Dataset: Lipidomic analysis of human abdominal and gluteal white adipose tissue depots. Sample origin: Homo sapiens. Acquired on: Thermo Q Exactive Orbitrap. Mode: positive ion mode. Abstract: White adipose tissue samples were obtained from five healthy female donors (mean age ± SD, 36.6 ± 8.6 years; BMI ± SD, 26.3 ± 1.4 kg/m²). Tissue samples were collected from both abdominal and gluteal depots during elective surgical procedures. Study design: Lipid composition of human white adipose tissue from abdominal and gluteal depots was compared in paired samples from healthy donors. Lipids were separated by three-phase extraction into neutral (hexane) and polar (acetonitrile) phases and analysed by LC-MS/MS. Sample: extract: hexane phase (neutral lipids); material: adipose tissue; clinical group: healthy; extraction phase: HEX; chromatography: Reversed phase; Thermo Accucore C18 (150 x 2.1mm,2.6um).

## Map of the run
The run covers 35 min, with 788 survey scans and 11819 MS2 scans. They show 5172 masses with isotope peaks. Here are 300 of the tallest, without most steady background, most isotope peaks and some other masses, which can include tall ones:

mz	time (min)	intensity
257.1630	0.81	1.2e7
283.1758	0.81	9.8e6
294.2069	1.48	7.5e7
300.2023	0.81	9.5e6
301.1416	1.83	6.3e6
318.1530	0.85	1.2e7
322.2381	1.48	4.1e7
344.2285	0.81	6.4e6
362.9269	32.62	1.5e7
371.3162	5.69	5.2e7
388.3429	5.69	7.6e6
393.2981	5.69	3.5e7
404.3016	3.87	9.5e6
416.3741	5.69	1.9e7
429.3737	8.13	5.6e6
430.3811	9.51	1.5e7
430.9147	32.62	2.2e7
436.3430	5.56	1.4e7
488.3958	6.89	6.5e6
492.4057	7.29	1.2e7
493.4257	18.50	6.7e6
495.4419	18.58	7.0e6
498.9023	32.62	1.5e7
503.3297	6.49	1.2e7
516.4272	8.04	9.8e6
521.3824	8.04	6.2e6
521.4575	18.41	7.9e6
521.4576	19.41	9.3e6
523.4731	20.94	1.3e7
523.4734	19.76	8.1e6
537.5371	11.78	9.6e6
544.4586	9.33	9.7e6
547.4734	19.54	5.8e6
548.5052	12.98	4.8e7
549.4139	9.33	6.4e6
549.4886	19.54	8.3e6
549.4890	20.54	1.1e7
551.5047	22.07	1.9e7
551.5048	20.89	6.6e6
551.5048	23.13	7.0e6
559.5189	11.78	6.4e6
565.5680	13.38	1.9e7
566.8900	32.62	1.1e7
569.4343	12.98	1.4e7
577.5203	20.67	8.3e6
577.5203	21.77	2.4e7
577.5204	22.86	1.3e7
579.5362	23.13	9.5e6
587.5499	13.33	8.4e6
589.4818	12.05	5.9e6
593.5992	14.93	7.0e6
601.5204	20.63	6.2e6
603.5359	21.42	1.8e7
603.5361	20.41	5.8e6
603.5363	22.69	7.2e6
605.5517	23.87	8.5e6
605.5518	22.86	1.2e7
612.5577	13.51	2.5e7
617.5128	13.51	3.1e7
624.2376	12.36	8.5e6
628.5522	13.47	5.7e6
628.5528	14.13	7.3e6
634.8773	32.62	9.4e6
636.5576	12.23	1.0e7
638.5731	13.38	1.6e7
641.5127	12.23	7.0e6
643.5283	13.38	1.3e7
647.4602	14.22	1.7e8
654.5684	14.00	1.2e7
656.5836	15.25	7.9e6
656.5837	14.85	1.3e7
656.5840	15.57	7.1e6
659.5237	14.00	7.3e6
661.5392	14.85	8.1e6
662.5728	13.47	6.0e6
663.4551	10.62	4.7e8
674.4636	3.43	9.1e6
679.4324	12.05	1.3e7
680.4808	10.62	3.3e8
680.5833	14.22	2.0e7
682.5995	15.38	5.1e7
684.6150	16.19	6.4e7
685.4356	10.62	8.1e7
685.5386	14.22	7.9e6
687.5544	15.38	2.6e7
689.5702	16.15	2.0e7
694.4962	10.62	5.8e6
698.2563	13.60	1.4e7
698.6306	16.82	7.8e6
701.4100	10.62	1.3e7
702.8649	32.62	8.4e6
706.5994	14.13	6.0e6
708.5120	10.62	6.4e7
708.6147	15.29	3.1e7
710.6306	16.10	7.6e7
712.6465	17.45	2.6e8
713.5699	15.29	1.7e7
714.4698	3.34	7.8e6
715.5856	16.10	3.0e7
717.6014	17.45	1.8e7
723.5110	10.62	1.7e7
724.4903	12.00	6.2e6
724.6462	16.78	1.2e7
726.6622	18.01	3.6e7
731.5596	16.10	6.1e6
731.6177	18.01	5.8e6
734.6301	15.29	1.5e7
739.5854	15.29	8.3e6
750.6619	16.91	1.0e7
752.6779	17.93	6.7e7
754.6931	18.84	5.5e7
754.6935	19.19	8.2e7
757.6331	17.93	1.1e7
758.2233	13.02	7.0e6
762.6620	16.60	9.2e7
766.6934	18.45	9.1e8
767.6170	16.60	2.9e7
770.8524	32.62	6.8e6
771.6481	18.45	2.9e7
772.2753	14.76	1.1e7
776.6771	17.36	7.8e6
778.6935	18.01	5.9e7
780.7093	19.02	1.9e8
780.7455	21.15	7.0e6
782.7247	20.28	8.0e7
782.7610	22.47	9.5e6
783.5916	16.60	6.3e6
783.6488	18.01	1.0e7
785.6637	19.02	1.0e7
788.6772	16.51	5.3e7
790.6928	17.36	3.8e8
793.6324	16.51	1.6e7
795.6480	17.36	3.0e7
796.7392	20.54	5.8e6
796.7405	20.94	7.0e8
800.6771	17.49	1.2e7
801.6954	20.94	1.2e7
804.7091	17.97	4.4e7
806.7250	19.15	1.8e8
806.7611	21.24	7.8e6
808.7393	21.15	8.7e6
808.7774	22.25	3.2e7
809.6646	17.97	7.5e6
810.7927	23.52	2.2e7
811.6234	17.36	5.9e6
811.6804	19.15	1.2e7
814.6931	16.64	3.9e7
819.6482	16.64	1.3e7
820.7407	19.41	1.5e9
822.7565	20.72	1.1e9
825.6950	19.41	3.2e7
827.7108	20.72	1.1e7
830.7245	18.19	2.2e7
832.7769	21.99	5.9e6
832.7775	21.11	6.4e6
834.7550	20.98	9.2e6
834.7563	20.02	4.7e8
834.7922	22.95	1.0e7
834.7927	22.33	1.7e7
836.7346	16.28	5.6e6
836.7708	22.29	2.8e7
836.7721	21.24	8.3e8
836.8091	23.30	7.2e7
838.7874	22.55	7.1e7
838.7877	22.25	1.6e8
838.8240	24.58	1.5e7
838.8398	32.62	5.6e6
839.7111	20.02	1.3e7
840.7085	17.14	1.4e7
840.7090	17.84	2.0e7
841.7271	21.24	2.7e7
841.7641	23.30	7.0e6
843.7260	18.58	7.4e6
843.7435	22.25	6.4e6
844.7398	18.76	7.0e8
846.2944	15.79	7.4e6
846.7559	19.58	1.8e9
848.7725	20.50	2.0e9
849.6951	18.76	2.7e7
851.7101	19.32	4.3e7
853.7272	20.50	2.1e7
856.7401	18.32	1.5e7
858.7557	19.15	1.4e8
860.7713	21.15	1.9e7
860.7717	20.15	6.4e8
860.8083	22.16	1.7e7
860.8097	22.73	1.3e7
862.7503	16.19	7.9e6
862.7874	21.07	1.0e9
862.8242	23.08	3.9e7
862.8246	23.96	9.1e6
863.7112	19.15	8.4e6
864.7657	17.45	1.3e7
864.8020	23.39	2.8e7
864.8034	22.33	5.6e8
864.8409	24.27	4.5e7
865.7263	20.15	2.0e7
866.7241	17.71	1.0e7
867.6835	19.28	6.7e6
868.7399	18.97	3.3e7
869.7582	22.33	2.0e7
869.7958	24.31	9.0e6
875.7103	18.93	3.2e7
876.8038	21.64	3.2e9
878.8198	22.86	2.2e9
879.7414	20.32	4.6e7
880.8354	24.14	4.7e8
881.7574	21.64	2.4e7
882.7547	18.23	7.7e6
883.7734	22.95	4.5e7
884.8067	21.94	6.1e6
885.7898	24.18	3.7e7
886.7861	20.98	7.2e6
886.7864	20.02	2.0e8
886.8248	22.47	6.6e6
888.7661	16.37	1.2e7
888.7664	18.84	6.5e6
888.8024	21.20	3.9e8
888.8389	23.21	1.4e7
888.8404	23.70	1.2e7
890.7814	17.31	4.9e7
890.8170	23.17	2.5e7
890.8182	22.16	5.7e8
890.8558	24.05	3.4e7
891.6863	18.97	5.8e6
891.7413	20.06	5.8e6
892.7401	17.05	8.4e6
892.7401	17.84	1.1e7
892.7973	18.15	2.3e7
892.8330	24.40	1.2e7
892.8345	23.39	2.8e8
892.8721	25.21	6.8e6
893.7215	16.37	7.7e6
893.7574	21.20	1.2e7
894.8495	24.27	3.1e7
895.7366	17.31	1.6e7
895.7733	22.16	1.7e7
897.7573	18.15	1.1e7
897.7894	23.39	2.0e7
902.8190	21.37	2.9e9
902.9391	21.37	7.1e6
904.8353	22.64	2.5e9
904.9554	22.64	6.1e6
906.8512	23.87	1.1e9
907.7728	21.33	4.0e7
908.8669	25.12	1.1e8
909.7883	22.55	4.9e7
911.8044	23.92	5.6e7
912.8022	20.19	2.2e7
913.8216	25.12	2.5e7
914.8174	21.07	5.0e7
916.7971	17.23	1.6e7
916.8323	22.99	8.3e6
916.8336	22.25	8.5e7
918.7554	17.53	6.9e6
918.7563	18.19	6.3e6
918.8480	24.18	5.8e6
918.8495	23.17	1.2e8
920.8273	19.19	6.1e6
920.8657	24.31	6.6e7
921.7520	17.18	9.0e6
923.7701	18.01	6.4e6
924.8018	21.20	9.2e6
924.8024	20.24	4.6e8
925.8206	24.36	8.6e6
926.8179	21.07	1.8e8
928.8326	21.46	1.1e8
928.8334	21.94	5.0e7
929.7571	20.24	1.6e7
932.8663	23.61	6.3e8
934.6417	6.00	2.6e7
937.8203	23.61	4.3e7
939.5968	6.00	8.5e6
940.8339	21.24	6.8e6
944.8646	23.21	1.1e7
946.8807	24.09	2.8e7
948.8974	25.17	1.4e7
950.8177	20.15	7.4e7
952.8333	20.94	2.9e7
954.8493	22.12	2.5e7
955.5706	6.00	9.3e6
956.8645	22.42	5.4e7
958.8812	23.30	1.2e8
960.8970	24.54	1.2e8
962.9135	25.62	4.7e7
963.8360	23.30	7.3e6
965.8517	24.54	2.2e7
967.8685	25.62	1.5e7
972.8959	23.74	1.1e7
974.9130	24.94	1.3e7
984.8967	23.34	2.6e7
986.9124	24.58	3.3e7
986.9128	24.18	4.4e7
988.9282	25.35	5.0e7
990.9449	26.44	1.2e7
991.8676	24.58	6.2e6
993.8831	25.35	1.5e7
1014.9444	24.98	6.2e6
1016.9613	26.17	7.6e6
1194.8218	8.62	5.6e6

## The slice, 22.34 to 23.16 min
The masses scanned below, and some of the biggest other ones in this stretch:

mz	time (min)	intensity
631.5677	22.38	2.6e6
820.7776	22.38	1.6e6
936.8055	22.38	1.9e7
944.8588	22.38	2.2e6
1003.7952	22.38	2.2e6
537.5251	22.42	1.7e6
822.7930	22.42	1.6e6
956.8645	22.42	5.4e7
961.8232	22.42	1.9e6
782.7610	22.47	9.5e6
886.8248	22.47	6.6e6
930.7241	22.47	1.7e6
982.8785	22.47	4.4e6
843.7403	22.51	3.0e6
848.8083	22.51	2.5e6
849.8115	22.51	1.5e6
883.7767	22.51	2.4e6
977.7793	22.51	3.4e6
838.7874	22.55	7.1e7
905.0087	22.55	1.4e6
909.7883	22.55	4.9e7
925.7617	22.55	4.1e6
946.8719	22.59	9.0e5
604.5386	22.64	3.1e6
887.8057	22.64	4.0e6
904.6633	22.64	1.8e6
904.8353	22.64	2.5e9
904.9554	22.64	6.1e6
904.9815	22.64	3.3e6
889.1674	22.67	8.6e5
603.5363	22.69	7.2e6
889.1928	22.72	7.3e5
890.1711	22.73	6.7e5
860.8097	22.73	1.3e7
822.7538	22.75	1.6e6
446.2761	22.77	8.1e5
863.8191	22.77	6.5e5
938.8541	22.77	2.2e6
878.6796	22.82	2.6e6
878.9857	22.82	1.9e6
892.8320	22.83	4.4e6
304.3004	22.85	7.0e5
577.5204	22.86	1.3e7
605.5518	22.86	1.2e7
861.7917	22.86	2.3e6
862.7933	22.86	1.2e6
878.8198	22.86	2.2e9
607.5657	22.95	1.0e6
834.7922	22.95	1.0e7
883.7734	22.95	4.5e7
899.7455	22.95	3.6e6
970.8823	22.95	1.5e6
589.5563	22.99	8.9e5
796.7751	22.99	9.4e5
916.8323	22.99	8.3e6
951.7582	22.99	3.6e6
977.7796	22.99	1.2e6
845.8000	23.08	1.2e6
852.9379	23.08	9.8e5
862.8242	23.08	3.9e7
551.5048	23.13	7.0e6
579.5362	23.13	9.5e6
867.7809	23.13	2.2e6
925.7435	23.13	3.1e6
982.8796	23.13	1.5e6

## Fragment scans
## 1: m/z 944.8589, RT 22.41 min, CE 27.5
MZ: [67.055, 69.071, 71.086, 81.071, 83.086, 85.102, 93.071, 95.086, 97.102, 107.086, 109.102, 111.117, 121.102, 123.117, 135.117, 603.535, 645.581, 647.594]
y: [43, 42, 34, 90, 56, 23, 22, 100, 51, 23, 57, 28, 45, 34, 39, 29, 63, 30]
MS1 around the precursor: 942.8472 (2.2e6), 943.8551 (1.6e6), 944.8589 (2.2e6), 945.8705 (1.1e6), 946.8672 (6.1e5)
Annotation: Best ion formula, uncertain: C60H112NO6+. What was isolated is the M+2 isotope of that ion. Estimated probability 0.53.

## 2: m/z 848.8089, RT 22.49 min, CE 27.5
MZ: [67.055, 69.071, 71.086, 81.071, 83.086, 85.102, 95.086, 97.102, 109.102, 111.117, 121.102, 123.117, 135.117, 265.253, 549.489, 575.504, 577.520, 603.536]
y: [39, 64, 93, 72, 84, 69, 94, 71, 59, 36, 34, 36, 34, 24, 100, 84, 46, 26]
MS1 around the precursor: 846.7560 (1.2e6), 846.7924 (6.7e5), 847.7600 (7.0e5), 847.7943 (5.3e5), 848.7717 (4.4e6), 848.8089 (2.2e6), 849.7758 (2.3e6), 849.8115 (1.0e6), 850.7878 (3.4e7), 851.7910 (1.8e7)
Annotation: Best ion formula, uncertain: C54H106NO5+. The spectrum may be mixed.
Peak formulas, by exact mass: 67.055 = C5H7+ | 69.071 = C5H9+ | 71.086 = C5H11+ | 81.071 = C6H9+ | 83.086 = C6H11+ | 85.102 = C6H13+ | 95.086 = C7H11+ | 97.102 = C7H13+ | 109.102 = C8H13+ | 111.117 = C8H15+ | 265.253 = C18H33O+ | 549.489 = C35H65O4+ | 577.520 = C37H69O4+

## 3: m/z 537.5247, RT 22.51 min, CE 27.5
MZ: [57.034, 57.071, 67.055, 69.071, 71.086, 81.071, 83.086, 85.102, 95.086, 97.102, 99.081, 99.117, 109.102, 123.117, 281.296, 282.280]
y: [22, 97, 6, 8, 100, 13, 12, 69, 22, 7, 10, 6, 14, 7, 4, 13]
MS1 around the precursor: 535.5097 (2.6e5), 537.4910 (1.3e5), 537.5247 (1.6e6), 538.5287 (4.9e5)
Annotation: Best ion formula, uncertain: C35H69O3+. Estimated probability 0.60.
Peak formulas, by exact mass: 57.034 = C3H5O+ | 57.071 = C4H9+ | 67.055 = C5H7+ | 69.071 = C5H9+ | 71.086 = C5H11+ | 81.071 = C6H9+ | 83.086 = C6H11+ | 85.102 = C6H13+ | 95.086 = C7H11+ | 97.102 = C7H13+ | 99.081 = C6H11O+ | 99.117 = C7H15+ | 109.102 = C8H13+

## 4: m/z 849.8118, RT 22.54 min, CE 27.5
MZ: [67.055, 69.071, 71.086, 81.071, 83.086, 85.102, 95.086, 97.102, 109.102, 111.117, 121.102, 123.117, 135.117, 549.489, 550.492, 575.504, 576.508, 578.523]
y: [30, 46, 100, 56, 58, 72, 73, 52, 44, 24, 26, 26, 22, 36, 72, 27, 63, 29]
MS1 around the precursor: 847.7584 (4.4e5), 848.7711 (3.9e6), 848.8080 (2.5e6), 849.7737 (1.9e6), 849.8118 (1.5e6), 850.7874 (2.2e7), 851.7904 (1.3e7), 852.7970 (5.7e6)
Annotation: Best ion formula, uncertain: C54H106NO5+. The spectrum may be mixed.

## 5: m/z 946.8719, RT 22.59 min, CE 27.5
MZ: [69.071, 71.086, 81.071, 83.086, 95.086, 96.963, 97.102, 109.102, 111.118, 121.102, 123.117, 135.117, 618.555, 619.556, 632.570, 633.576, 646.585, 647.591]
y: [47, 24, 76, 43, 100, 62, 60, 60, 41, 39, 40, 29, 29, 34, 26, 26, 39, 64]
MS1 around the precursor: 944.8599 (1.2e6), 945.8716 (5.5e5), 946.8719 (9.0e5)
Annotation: Best ion formula, uncertain: C60H114NO6+. What was isolated is the M+2 isotope of that ion. Estimated probability 0.62.

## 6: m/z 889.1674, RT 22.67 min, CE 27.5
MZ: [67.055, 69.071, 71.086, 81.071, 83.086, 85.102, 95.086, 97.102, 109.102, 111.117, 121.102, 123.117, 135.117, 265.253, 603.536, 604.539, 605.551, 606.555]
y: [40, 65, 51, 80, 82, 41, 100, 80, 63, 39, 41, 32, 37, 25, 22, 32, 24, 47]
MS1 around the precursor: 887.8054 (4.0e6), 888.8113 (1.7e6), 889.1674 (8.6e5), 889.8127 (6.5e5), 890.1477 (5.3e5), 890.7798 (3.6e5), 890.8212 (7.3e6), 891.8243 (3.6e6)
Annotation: By mass alone: 111.117 C8H15+, 109.102 C8H13+, 97.102 C7H13+, 95.086 C7H11+, 85.102 C6H13+, 83.086 C6H11+, 81.071 C6H9+, 71.086 C5H11+, 69.071 C5H9+, 67.055 C5H7+. No confident formula. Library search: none. The spectrum may be mixed.

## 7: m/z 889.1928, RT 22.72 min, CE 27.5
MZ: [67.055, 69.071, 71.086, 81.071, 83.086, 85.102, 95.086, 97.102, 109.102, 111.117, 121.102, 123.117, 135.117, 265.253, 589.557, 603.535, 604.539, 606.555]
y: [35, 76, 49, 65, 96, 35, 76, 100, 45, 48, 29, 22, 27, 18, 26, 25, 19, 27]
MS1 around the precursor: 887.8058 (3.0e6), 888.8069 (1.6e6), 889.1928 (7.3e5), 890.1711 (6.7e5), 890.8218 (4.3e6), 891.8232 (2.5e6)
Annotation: By mass alone: 111.117 C8H15+, 109.102 C8H13+, 97.102 C7H13+, 95.086 C7H11+, 85.102 C6H13+, 83.086 C6H11+, 81.071 C6H9+, 71.086 C5H11+, 69.071 C5H9+, 67.055 C5H7+. No confident formula. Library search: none. The spectrum may be mixed.

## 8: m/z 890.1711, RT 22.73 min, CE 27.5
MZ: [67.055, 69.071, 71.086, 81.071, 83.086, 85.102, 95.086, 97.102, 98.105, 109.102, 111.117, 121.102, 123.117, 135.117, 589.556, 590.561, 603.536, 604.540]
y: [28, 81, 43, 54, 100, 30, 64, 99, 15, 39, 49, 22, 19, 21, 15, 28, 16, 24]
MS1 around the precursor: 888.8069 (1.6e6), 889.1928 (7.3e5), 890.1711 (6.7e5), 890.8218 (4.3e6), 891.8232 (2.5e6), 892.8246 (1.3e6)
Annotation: By mass alone: 111.117 C8H15+, 109.102 C8H13+, 97.102 C7H13+, 95.086 C7H11+, 85.102 C6H13+, 83.086 C6H11+, 81.071 C6H9+, 71.086 C5H11+, 69.071 C5H9+, 67.055 C5H7+. No confident formula. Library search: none.

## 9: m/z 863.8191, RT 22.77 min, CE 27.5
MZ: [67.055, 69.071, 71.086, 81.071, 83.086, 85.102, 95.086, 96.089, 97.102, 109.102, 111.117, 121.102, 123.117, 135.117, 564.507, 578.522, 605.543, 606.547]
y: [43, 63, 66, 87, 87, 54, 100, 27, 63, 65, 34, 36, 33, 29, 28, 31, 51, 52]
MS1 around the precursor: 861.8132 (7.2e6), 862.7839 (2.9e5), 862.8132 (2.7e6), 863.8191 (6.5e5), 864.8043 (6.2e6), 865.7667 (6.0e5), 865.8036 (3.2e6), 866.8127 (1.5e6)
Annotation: By mass alone: 111.117 C8H15+, 109.102 C8H13+, 97.102 C7H13+, 95.086 C7H11+, 85.102 C6H13+, 83.086 C6H11+, 81.071 C6H9+, 71.086 C5H11+, 69.071 C5H9+, 67.055 C5H7+. No confident formula. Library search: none.

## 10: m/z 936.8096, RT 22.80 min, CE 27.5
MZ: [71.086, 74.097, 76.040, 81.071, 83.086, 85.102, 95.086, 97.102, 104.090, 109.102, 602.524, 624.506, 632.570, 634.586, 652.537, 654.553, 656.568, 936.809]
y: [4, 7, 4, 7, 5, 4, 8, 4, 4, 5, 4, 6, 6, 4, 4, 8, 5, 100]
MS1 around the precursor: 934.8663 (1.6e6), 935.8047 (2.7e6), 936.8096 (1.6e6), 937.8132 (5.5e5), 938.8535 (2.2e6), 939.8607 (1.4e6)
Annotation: Best ion formula, uncertain: C59H108NaO6+. Estimated probability 0.90. Likely class: Glycerolipids. What was isolated is the M+1 isotope of that ion.

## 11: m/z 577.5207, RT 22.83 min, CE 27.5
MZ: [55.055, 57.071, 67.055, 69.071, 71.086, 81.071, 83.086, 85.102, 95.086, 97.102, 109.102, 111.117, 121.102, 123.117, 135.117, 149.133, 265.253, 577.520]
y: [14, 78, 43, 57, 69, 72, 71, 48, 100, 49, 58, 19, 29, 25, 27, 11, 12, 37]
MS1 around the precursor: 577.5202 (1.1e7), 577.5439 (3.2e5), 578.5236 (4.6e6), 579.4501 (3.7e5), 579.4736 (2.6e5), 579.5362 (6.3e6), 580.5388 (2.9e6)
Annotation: Composition C37H69O4+; not identified further. Estimated probability 1.00. Likely class: Glycerolipids.
Peak formulas, by exact mass: 55.055 = C4H7+ | 57.071 = C4H9+ | 67.055 = C5H7+ | 69.071 = C5H9+ | 71.086 = C5H11+ | 81.071 = C6H9+ | 83.086 = C6H11+ | 85.102 = C6H13+ | 95.086 = C7H11+ | 97.102 = C7H13+ | 109.102 = C8H13+ | 111.117 = C8H15+ | 577.520 = precursor

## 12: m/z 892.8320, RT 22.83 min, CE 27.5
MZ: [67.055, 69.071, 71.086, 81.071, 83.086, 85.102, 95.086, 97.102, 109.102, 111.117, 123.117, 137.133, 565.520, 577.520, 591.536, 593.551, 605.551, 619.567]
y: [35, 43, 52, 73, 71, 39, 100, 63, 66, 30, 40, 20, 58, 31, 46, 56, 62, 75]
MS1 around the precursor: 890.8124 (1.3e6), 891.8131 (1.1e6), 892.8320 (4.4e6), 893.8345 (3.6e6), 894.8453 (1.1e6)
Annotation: [M+NH4]+ of TG 53:1, C56H106O6 (rule-based lipid annotation).
Peak formulas, by exact mass: 67.055 = C5H7+ | 69.071 = C5H9+ | 71.086 = C5H11+ | 81.071 = C6H9+ | 83.086 = C6H11+ | 85.102 = C6H13+ | 95.086 = C7H11+ | 97.102 = C7H13+ | 109.102 = C8H13+ | 111.117 = C8H15+ | 565.520 = C36H69O4+ | 577.520 = C37H69O4+ | 591.536 = C38H71O4+ | 593.551 = C38H73O4+ | 605.551 = C39H73O4+ | 619.567 = C40H75O4+

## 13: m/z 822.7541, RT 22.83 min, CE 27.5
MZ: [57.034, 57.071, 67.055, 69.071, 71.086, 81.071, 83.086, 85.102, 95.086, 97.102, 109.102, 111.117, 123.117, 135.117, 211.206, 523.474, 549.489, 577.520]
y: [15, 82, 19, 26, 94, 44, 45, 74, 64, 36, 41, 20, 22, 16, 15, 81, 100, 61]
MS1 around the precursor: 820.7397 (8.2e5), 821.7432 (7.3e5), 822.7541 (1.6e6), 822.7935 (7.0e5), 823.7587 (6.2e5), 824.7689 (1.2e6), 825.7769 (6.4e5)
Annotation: [M+NH4]+ of TG 48:1, C51H96O6 (rule-based lipid annotation).
Peak formulas, by exact mass: 57.034 = C3H5O+ | 57.071 = C4H9+ | 67.055 = C5H7+ | 69.071 = C5H9+ | 71.086 = C5H11+ | 81.071 = C6H9+ | 83.086 = C6H11+ | 85.102 = C6H13+ | 95.086 = C7H11+ | 97.102 = C7H13+ | 109.102 = C8H13+ | 111.117 = C8H15+ | 211.206 = C14H27O+ | 523.474 = C33H63O4+ | 549.489 = C35H65O4+ | 577.520 = C37H69O4+

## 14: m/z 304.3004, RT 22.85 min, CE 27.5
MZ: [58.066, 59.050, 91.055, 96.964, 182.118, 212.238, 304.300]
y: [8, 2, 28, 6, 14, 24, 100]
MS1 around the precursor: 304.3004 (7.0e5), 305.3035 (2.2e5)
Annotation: Benzododecinium, CCCCCCCCCCCC[N+](C)(C)Cc1ccccc1 or a close isomer (C21H38N, [M]+). Estimated probability 0.98. Likely class: Benzene and substituted derivatives.
Peak formulas, by exact mass: 58.066 = C3H8N+ | 91.055 = C7H7+ | 212.238 = C14H30N+ (C7H8 lost) | 304.300 = precursor

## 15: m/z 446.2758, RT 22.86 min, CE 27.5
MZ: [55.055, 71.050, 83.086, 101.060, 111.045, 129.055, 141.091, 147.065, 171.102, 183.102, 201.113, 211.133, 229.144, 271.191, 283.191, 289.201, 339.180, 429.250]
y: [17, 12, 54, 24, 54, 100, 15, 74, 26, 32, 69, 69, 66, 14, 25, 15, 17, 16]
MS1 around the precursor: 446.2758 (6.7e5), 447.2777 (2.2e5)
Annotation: C22H40NO8+; most likely C22H36O8 as [M+NH4]+. No structure assigned. Estimated probability 0.92.
Peak formulas, by exact mass: 55.055 = C4H7+ | 71.050 = C4H7O+ | 83.086 = C6H11+ | 101.060 = C5H9O2+ | 111.045 = C6H7O2+ | 129.055 = C6H9O3+ | 141.091 = C8H13O2+ | 147.065 = C6H11O4+ | 171.102 = C9H15O3+ | 183.102 = C10H15O3+ | 201.113 = C10H17O4+ | 211.133 = C12H19O3+ | 229.144 = C12H21O4+ | 271.191 = C15H27O4+ | 429.250 = C22H37O8+ (NH3 lost)
Chance of each structure for C22H36O8 [M+NH4]+: O=C1CCCCC(=O)OCCCCOC(=O)CCCCC(=O)OCCCCCCO1 (in silico) 0.09 | CC1(C)COC(=O)CCCCC(=O)OCC(C)(C)COC(=O)CCCCC(=O)OC1 0.04 | O=C1CCCCCCC(=O)OCCCCOC(=O)CCCCC(=O)OCCCCO1 (in silico) 0.03 | none of these 0.84

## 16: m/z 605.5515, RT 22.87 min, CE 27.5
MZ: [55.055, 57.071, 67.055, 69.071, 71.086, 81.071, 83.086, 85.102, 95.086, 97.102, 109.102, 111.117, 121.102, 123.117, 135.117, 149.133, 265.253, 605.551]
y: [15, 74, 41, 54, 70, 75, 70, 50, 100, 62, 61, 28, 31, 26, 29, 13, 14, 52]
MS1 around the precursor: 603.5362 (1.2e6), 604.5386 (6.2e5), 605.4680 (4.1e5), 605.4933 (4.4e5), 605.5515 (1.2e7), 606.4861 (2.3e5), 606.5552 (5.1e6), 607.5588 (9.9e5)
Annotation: Composition C39H73O4+; not identified further. Estimated probability 1.00. Likely class: Glycerolipids.
Peak formulas, by exact mass: 55.055 = C4H7+ | 57.071 = C4H9+ | 67.055 = C5H7+ | 69.071 = C5H9+ | 71.086 = C5H11+ | 81.071 = C6H9+ | 83.086 = C6H11+ | 85.102 = C6H13+ | 95.086 = C7H11+ | 97.102 = C7H13+ | 109.102 = C8H13+ | 111.117 = C8H15+ | 605.551 = precursor

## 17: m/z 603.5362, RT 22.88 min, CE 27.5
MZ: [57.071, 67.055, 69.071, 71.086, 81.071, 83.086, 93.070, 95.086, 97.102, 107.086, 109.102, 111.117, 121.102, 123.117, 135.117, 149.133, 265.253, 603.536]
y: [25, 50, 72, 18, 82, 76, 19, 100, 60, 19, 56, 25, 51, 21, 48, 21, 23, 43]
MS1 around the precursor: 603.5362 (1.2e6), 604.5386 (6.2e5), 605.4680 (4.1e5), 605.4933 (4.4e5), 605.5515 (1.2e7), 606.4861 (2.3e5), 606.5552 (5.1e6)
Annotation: Composition C39H71O4+; not identified further. Estimated probability 1.00. Likely class: Glycerolipids.
Peak formulas, by exact mass: 57.071 = C4H9+ | 67.055 = C5H7+ | 69.071 = C5H9+ | 71.086 = C5H11+ | 81.071 = C6H9+ | 83.086 = C6H11+ | 93.070 = C7H9+ | 95.086 = C7H11+ | 97.102 = C7H13+ | 107.086 = C8H11+ | 109.102 = C8H13+ | 111.117 = C8H15+ | 265.253 = C18H33O+ | 603.536 = precursor

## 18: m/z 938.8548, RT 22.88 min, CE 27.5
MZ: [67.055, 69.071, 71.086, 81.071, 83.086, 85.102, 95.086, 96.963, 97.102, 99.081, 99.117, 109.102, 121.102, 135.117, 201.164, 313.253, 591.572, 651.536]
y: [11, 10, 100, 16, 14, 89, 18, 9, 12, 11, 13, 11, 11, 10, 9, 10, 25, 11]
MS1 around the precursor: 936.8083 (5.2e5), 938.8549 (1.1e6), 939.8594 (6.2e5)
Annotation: Composition C61H112NO5+; not identified further. This ion alone may not settle the call. Estimated probability 0.93.
Peak formulas, by exact mass: 67.055 = C5H7+ | 69.071 = C5H9+ | 71.086 = C5H11+ | 81.071 = C6H9+ | 83.086 = C6H11+ | 85.102 = C6H13+ | 95.086 = C7H11+ | 97.102 = C7H13+ | 99.081 = C6H11O+ | 99.117 = C7H15+ | 109.102 = C8H13+ | 201.164 = C15H21+ | 313.253 = C22H33O+ | 591.572 = C39H75O3+

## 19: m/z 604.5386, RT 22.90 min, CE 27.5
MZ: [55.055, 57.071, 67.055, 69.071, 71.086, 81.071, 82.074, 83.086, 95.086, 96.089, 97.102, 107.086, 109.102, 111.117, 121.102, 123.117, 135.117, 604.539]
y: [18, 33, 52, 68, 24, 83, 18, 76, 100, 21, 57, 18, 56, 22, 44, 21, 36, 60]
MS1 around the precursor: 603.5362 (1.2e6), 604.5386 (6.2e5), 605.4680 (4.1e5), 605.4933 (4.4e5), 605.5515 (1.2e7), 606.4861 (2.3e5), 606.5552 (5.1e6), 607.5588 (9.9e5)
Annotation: By mass alone: 111.117 C8H15+, 109.102 C8H13+, 107.086 C8H11+, 97.102 C7H13+, 95.086 C7H11+, 83.086 C6H11+, 81.071 C6H9+, 71.086 C5H11+, 69.071 C5H9+, 67.055 C5H7+. No confident formula. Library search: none.

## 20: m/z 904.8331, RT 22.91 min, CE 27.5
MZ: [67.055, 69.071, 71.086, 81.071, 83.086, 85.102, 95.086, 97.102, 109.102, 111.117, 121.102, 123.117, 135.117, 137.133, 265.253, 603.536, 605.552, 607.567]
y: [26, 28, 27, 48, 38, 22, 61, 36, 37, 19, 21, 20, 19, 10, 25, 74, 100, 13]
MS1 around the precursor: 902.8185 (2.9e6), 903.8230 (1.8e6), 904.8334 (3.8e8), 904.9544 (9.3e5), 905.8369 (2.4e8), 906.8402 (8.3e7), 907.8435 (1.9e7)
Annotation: [M+NH4]+ of TG 54:2, C57H106O6 (rule-based lipid annotation).
Peak formulas, by exact mass: 67.055 = C5H7+ | 69.071 = C5H9+ | 71.086 = C5H11+ | 81.071 = C6H9+ | 83.086 = C6H11+ | 85.102 = C6H13+ | 95.086 = C7H11+ | 97.102 = C7H13+ | 109.102 = C8H13+ | 111.117 = C8H15+ | 265.253 = C18H33O+ | 603.536 = C39H71O4+ | 605.552 = C39H73O4+ | 607.567 = C39H75O4+

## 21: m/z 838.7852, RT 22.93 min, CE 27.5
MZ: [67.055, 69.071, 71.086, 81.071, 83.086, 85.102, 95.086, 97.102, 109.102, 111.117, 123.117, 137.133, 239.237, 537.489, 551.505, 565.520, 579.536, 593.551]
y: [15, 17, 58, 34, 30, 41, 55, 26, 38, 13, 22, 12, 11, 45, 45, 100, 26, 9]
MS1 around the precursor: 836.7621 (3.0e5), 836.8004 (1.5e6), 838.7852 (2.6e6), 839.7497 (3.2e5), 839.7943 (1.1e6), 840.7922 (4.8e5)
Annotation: Level 3: TG 49:0 | C52H100O6 | [M+NH4]+.
Peak formulas, by exact mass: 67.055 = C5H7+ | 69.071 = C5H9+ | 71.086 = C5H11+ | 81.071 = C6H9+ | 83.086 = C6H11+ | 85.102 = C6H13+ | 95.086 = C7H11+ | 97.102 = C7H13+ | 109.102 = C8H13+ | 111.117 = C8H15+ | 239.237 = C16H31O+ | 537.489 = C34H65O4+ | 551.505 = C35H67O4+ | 565.520 = C36H69O4+ | 579.536 = C37H71O4+

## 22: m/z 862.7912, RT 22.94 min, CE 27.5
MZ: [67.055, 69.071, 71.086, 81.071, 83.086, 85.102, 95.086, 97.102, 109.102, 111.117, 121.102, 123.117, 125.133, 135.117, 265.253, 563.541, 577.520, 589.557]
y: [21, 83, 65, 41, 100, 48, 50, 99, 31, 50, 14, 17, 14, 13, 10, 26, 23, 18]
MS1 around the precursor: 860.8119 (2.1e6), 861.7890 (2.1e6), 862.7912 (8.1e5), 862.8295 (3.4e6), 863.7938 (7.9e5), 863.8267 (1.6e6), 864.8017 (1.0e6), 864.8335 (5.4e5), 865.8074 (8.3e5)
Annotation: C54H104NO6+; most likely C54H100O6 as [M+NH4]+. No structure assigned. Estimated probability 0.81. Likely class: Glycerolipids. A better scan would help confirm this. The spectrum may be mixed.
Peak formulas, by exact mass: 67.055 = C5H7+ | 69.071 = C5H9+ | 71.086 = C5H11+ | 81.071 = C6H9+ | 83.086 = C6H11+ | 85.102 = C6H13+ | 95.086 = C7H11+ | 97.102 = C7H13+ | 109.102 = C8H13+ | 111.117 = C8H15+ | 125.133 = C9H17+ | 265.253 = C18H33O+ | 563.541 = C37H71O3+ | 577.520 = C37H69O4+ | 589.557 = C39H73O3+

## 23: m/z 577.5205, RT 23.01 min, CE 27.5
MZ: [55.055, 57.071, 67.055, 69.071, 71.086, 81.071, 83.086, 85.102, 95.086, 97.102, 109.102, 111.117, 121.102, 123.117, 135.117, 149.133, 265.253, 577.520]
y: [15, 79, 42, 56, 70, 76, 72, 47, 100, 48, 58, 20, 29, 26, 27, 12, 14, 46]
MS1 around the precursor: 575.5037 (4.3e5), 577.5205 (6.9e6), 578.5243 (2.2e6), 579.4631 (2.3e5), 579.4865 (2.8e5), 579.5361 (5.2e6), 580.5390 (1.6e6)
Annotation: Composition C37H69O4+; not identified further. Estimated probability 1.00. Likely class: Glycerolipids.
Peak formulas, by exact mass: 55.055 = C4H7+ | 57.071 = C4H9+ | 67.055 = C5H7+ | 69.071 = C5H9+ | 71.086 = C5H11+ | 81.071 = C6H9+ | 83.086 = C6H11+ | 85.102 = C6H13+ | 95.086 = C7H11+ | 97.102 = C7H13+ | 109.102 = C8H13+ | 111.117 = C8H15+ | 265.253 = C18H33O+ | 577.520 = precursor

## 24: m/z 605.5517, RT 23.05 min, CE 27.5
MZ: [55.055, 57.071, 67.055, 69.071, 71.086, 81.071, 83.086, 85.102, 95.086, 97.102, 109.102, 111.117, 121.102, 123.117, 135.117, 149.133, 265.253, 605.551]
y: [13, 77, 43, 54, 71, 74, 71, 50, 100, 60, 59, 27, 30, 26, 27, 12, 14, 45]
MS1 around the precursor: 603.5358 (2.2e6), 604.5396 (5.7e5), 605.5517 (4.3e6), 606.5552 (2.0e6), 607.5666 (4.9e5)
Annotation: Composition C39H73O4+; not identified further. Estimated probability 1.00. Likely class: Glycerolipids.
Peak formulas, by exact mass: 55.055 = C4H7+ | 57.071 = C4H9+ | 67.055 = C5H7+ | 69.071 = C5H9+ | 71.086 = C5H11+ | 81.071 = C6H9+ | 83.086 = C6H11+ | 85.102 = C6H13+ | 95.086 = C7H11+ | 97.102 = C7H13+ | 109.102 = C8H13+ | 111.117 = C8H15+ | 605.551 = precursor

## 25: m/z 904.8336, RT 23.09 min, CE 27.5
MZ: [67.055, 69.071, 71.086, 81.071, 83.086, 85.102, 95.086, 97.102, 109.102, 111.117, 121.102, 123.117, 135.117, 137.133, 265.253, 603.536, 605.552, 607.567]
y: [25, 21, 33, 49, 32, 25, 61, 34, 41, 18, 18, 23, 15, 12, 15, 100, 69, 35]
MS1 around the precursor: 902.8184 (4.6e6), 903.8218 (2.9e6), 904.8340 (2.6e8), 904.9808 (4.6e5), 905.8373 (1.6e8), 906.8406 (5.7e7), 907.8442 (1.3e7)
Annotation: Level 3: TG 54:2 | C57H106O6 | [M+NH4]+. Only the total of carbons and double bonds is known.
Peak formulas, by exact mass: 67.055 = C5H7+ | 69.071 = C5H9+ | 71.086 = C5H11+ | 81.071 = C6H9+ | 83.086 = C6H11+ | 85.102 = C6H13+ | 95.086 = C7H11+ | 97.102 = C7H13+ | 109.102 = C8H13+ | 111.117 = C8H15+ | 265.253 = C18H33O+ | 603.536 = C39H71O4+ | 605.552 = C39H73O4+ | 607.567 = C39H75O4+

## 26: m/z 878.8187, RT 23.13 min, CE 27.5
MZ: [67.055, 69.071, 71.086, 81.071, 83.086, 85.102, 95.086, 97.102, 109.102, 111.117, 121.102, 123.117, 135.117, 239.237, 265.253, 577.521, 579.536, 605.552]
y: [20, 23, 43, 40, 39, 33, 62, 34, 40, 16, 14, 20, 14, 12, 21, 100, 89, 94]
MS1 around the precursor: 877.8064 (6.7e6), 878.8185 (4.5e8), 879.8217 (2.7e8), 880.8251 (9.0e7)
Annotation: Lipid: TG 52:1 (C55H104O6, [M+NH4]+).
Peak formulas, by exact mass: 67.055 = C5H7+ | 69.071 = C5H9+ | 71.086 = C5H11+ | 81.071 = C6H9+ | 83.086 = C6H11+ | 85.102 = C6H13+ | 95.086 = C7H11+ | 97.102 = C7H13+ | 109.102 = C8H13+ | 111.117 = C8H15+ | 239.237 = C16H31O+ | 265.253 = C18H33O+ | 577.521 = C37H69O4+ | 579.536 = C37H71O4+ | 605.552 = C39H73O4+

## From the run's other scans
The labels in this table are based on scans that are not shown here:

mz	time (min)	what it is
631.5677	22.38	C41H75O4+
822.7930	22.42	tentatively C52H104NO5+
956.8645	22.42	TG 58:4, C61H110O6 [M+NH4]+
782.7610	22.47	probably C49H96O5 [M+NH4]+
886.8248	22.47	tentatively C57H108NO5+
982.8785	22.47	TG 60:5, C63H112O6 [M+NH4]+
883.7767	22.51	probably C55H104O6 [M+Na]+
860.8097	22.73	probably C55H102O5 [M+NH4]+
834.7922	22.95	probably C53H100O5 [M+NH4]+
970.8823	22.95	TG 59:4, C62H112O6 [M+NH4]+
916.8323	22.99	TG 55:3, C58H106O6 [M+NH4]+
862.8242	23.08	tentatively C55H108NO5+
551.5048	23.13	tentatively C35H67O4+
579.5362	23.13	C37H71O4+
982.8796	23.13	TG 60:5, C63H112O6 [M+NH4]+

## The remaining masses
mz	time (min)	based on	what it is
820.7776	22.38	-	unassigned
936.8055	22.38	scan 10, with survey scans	probably an isotope peak of 935.8039
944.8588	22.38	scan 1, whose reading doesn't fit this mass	unassigned
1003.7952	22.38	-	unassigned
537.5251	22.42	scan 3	tentatively C35H69O3+
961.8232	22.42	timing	probably [M+Na]+ of the molecule that gives 956.8645 (TG 58:4)
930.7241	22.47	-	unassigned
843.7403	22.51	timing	probably [M+Na]+ of the molecule that gives 838.7874 (TG 49:0)
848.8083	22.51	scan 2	tentatively C54H106NO5+ (the spectrum may be mixed)
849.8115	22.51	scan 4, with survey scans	probably an isotope peak of 848.8083
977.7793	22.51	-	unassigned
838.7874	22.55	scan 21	TG 49:0, C52H100O6 [M+NH4]+
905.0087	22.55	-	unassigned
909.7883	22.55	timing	probably [M+Na]+ of the molecule that gives 904.8353 (TG 54:2)
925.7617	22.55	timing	probably [M+K]+ of the molecule that gives 904.8353 (TG 54:2)
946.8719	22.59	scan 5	perhaps an isotope peak of C60H114NO6+
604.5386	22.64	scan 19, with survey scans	probably an isotope peak of 603.5363
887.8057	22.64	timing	probably [M+H]+ of the molecule that gives 904.8353 (TG 54:2)
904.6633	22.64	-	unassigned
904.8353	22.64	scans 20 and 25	TG 54:2, C57H106O6 [M+NH4]+
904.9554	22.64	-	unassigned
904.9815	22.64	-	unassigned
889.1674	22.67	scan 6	unassigned
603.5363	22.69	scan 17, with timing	C39H71O4+, probably an in-source fragment of the molecule that gives 904.8353 (TG 54:2)
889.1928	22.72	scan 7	unassigned
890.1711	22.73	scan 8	unassigned
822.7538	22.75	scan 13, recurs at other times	TG 48:1, C51H96O6 [M+NH4]+ (perhaps background, or a peak's tail)
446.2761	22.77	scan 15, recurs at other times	probably C22H36O8 [M+NH4]+ (perhaps background, or a peak's tail)
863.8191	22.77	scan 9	unassigned
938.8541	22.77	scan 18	probably C61H112NO5+
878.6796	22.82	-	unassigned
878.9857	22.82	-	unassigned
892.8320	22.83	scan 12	TG 53:1, C56H106O6 [M+NH4]+
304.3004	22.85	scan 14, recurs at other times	Benzododecinium or an isomer, C21H38N [M]+, usually a lab contaminant (perhaps background, or a peak's tail)
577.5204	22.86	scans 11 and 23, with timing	C37H69O4+, probably an in-source fragment of the molecule that gives 878.8198 (TG 52:1)
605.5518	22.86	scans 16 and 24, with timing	C39H73O4+, probably an in-source fragment of the molecule that gives 878.8198 (TG 52:1)
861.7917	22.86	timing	probably [M+H]+ of the molecule that gives 878.8198 (TG 52:1)
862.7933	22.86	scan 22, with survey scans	probably an isotope peak of 861.7917, and not the ion that its scan alone suggests
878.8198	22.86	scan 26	TG 52:1, C55H104O6 [M+NH4]+
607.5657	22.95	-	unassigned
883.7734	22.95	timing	probably [M+Na]+ of the molecule that gives 878.8198 (TG 52:1)
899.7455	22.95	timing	probably [M+K]+ of the molecule that gives 878.8198 (TG 52:1)
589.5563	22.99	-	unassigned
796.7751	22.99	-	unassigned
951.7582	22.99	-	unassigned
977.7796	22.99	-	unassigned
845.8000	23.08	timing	probably [M+H]+ of the molecule that gives 862.8242 (tentatively C55H104O5)
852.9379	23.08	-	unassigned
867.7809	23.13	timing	probably [M+Na]+ of the molecule that gives 862.8242 (tentatively C55H104O5)
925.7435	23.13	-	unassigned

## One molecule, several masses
- At 22.42 min, 2 masses probably come from one molecule, TG 58:4 (C61H110O6): 956.8645 [M+NH4]+ and 961.8232 [M+Na]+.
- At 22.55 min, 2 masses probably come from one molecule, TG 49:0 (C52H100O6): 838.7874 [M+NH4]+ and 843.7403 [M+Na]+.
- At 22.64 min, 5 masses probably come from one molecule, TG 54:2 (C57H106O6): 904.8353 [M+NH4]+, 887.8057 [M+H]+, 909.7883 [M+Na]+, 925.7617 [M+K]+ and 603.5363 fragment.
- At 22.86 min, 6 masses probably come from one molecule, TG 52:1 (C55H104O6): 878.8198 [M+NH4]+, 861.7917 [M+H]+, 883.7734 [M+Na]+, 899.7455 [M+K]+, 577.5204 fragment and 605.5518 fragment.
- At 23.08 min, 3 masses probably come from one molecule, C55H104O5: 862.8242 [M+NH4]+, 845.8000 [M+H]+ and 867.7809 [M+Na]+.